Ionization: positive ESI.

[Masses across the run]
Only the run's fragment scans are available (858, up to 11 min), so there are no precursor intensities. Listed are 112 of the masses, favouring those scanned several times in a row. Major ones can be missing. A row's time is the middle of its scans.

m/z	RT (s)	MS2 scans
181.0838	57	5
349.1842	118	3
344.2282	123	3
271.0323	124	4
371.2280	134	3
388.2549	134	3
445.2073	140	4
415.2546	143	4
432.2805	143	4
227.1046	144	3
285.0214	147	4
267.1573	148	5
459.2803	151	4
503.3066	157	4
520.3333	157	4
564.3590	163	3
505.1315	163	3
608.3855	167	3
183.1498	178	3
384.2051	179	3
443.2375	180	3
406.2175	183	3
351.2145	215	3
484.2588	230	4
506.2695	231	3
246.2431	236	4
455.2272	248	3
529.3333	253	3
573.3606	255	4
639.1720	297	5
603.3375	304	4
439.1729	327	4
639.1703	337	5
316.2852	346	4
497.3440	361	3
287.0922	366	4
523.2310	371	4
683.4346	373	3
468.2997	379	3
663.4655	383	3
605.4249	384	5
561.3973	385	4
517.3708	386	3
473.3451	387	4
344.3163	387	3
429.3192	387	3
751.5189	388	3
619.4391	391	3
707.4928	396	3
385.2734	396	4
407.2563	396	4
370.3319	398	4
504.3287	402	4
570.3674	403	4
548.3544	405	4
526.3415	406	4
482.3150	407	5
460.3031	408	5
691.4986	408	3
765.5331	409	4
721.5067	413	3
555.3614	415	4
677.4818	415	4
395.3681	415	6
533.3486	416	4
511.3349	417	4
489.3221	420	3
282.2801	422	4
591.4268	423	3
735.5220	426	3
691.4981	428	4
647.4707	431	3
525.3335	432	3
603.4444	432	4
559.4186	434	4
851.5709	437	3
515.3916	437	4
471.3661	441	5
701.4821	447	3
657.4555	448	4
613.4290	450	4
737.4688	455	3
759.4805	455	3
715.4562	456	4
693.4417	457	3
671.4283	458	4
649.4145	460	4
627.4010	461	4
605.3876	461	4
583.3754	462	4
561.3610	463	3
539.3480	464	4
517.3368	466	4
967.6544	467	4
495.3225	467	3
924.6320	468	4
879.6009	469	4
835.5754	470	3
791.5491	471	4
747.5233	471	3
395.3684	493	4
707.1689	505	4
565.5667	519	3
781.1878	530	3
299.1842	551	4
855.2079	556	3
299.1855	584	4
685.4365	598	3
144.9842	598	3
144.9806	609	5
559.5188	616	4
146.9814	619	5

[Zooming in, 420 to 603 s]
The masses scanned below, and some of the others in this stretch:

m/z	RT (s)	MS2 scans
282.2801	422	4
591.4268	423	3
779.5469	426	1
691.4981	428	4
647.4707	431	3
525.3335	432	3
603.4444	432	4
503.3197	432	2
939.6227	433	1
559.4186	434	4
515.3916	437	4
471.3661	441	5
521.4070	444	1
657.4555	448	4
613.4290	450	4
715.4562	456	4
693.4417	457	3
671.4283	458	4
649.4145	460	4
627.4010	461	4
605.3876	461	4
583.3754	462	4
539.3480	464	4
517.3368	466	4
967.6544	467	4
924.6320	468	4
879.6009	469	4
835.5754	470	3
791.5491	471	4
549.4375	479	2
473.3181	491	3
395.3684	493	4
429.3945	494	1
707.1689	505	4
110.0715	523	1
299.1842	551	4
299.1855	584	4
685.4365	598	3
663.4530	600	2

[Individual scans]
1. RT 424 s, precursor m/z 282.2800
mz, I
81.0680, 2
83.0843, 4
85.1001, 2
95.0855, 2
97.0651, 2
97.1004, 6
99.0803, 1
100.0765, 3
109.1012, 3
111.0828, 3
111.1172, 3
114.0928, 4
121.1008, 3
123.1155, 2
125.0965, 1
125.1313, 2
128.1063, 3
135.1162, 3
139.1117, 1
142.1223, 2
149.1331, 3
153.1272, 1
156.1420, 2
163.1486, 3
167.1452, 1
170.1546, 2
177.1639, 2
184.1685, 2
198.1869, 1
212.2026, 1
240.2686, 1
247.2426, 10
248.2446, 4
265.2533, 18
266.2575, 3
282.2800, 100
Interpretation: Precursor loses NH3 to 265.2533, H2O + NH3 to 247.2426. Probably FA 18:1 amide, C18H35NO, as [M+H]+.

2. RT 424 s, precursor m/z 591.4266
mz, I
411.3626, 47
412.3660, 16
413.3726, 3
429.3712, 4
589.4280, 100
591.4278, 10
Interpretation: Precursor loses C6H12O6 to 411.3626. Ion C35H59O7+, likely [M+H]+ of C35H58O7; structure open. Much of the strong signal is not assigned to this ion.

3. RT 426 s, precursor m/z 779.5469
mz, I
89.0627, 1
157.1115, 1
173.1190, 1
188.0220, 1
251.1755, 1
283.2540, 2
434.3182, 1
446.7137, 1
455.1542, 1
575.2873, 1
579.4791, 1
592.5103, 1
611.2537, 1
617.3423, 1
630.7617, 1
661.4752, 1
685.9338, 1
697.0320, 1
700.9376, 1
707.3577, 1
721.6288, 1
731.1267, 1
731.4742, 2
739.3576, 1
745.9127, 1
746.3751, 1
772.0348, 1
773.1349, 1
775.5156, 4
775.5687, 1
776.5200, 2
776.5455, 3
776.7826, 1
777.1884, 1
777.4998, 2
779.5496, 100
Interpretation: Ion formula probably C39H80NaO13+. This ion alone may not settle the call.

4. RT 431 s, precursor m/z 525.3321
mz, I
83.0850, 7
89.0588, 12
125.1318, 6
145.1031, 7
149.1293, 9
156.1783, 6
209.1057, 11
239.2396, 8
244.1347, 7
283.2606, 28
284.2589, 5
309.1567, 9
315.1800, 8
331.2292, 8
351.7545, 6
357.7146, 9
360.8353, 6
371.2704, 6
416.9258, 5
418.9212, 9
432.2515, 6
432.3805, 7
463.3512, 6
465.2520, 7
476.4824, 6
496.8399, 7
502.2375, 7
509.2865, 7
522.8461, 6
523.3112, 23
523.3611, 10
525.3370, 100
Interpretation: Fragments with one fitting formula: 125.1318 C9H17+, 89.0588 C4H9O2+, 83.0850 C6H11+.

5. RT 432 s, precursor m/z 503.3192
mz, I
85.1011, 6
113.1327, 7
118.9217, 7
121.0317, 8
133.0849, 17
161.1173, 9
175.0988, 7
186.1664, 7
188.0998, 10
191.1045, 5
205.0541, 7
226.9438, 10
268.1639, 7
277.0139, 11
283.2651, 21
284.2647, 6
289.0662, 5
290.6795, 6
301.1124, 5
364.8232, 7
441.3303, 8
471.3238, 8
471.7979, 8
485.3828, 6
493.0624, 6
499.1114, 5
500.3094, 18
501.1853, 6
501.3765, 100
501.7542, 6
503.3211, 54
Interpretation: Fragments with one fitting formula: 161.1173 C8H17O3+, 113.1327 C8H17+, 85.1011 C6H13+.

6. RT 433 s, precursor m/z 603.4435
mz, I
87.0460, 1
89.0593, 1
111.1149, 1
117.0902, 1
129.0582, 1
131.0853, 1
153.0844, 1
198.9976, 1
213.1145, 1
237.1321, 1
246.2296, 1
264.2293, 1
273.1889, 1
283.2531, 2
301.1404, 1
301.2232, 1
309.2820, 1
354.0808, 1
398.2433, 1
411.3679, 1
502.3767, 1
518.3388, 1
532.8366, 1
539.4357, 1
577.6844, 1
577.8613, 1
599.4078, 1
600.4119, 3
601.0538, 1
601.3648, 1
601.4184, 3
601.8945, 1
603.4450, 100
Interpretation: Ion formula probably C31H64NaO9+. This ion alone may not settle the call.

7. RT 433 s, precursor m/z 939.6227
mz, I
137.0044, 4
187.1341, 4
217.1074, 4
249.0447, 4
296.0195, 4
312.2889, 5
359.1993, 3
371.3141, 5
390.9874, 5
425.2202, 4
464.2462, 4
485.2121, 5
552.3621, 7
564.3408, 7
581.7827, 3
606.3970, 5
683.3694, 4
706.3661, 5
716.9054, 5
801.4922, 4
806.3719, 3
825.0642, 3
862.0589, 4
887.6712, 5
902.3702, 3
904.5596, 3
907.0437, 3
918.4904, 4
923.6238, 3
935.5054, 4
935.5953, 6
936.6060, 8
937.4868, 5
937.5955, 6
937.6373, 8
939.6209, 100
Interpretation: Ion formula probably C46H92NaO17+. A better scan would help confirm this.

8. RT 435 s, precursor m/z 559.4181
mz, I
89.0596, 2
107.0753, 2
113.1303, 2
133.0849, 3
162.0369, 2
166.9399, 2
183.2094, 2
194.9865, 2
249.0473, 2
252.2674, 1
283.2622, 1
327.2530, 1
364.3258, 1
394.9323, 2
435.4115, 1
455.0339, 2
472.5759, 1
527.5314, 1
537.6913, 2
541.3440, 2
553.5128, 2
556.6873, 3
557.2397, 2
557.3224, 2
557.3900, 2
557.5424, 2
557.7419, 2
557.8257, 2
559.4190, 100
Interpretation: Ion formula probably C29H60NaO8+. A better scan would help confirm this.

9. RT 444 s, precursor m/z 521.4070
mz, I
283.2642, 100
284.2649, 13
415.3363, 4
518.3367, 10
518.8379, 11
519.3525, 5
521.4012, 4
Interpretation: Ion formula probably C28H57O8+. A better scan would help confirm this.

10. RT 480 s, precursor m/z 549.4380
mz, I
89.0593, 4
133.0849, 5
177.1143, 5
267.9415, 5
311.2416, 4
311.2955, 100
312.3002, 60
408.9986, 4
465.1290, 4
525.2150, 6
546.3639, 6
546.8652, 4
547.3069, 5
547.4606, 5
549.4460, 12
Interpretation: Ion formula probably C30H61O8+. A better scan would help confirm this.

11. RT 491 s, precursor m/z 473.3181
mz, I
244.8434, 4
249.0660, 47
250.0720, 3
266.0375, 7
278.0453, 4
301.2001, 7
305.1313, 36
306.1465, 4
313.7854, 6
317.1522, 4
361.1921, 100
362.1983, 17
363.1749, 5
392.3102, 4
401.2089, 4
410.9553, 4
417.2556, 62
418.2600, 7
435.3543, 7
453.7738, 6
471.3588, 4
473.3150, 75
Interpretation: Ion C29H46O3P+, likely [M+H]+ of C29H45O3P; structure open. Class: Benzene and substituted derivatives.
Structure candidates for C29H45O3P [M+H]+, most likely first:
  CC(C)(C)c1ccc(OP(C)(=O)Oc2ccc(C(C)(C)C)cc2C(C)(C)C)c(C(C)(C)C)c1, p=25%
  bis(2,4-ditert-butylphenyl) methyl phosphite, COP(Oc1ccc(C(C)(C)C)cc1C(C)(C)C)Oc1ccc(C(C)(C)C)cc1C(C)(C)C, p=14%
  Cc1cc(C(C)(C)C)c(OP(O)Oc2ccc(C(C)(C)C)cc2C(C)(C)C)c(C(C)(C)C)c1, p=11%
  none of these, p=50%

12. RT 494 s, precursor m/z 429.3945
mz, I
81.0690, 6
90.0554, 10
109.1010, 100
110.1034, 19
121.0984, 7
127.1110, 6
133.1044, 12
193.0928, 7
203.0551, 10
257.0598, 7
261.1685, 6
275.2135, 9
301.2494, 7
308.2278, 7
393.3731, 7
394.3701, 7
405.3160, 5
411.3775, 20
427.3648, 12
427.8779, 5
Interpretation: Ion formula probably C26H53O4+. This ion alone may not settle the call.

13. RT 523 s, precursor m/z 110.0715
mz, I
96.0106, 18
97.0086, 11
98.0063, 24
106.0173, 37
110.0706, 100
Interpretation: Ion formula probably C5H8N3+.

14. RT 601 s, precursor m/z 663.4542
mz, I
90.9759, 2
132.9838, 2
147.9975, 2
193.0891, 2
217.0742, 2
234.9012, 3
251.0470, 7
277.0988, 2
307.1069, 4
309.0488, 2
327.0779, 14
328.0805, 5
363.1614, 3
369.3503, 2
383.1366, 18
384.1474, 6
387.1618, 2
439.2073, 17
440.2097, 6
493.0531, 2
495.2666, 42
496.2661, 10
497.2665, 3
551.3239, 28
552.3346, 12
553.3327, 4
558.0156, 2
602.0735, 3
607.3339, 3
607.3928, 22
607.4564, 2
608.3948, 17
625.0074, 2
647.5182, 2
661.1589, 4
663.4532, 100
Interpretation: Tris(2,4-di-tert-butylphenyl)phosphate, CC(C)(C)c1ccc(OP(=O)(Oc2ccc(C(C)(C)C)cc2C(C)(C)C)Oc2ccc(C(C)(C)C)cc2C(C)(C)C)c(C(C)(C)C)c1; C42H63O4P, [M+H]+. No standard was run. Class: Organic phosphoric acids and derivatives.
Structure candidates for C42H63O4P [M+H]+, most likely first:
  Tris(2,4-di-tert-butylphenyl)phosphate, CC(C)(C)c1ccc(OP(=O)(Oc2ccc(C(C)(C)C)cc2C(C)(C)C)Oc2ccc(C(C)(C)C)cc2C(C)(C)C)c(C(C)(C)C)c1, p=100%
  none of these, p=0%

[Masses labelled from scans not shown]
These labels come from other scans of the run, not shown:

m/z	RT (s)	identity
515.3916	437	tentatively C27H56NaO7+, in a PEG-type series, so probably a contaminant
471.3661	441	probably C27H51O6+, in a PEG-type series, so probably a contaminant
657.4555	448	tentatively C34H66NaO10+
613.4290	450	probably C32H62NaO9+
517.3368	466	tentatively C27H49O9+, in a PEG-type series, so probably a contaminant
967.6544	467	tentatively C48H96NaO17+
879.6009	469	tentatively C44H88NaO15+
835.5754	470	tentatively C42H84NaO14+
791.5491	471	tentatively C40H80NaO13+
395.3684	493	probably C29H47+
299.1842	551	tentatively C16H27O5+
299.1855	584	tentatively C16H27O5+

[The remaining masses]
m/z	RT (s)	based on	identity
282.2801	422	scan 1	likely FA 18:1 amide, C18H35NO [M+H]+, usually a lab contaminant
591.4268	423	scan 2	probably C35H58O7 [M+H]+ (the spectrum may be mixed)
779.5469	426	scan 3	tentatively C39H80NaO13+, in a PEG-type series, so probably a contaminant
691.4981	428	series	likely a PEG-type polymer or detergent, in a series 44.026 Da apart in neutral mass
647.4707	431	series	likely a PEG-type polymer or detergent, in a series 44.026 Da apart in neutral mass
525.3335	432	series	likely a PEG-type polymer or detergent, in a series 44.026 Da apart in neutral mass
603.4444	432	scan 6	tentatively C31H64NaO9+, in a PEG-type series, so probably a contaminant
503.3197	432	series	likely a PEG-type polymer or detergent, in a series 44.026 Da apart in neutral mass
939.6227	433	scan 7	tentatively C46H92NaO17+, in a PEG-type series, so probably a contaminant
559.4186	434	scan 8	tentatively C29H60NaO8+, in a PEG-type series, so probably a contaminant
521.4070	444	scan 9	tentatively C28H57O8+
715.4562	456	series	likely a PEG-type polymer or detergent, in a series 44.026 Da apart in neutral mass
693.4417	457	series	likely a PEG-type polymer or detergent, in a series 44.026 Da apart in neutral mass
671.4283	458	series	likely a PEG-type polymer or detergent, in a series 44.026 Da apart in neutral mass
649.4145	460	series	likely a PEG-type polymer or detergent, in a series 44.026 Da apart in neutral mass
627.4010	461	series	likely a PEG-type polymer or detergent, in a series 44.026 Da apart in neutral mass
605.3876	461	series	likely a PEG-type polymer or detergent, in a series 44.026 Da apart in neutral mass
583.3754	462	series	likely a PEG-type polymer or detergent, in a series 44.026 Da apart in neutral mass
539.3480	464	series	likely a PEG-type polymer or detergent, in a series 44.026 Da apart in neutral mass
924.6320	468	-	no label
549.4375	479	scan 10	tentatively C30H61O8+
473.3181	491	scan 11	probably C29H45O3P [M+H]+
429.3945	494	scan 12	tentatively C26H53O4+
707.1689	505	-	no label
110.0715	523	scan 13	tentatively C5H8N3+
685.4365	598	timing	probably [M+Na]+ of the molecule that gives 663.4530 (Tris(2,4-di-tert-butylphenyl)phosphate), usually a lab contaminant
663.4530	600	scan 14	Tris(2,4-di-tert-butylphenyl)phosphate, C42H63O4P [M+H]+, usually a lab contaminant

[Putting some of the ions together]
- At 600 s, 2 masses probably come from one molecule, Tris(2,4-di-tert-butylphenyl)phosphate (C42H63O4P), usually a lab contaminant: 663.4530 [M+H]+ and 685.4365 [M+Na]+.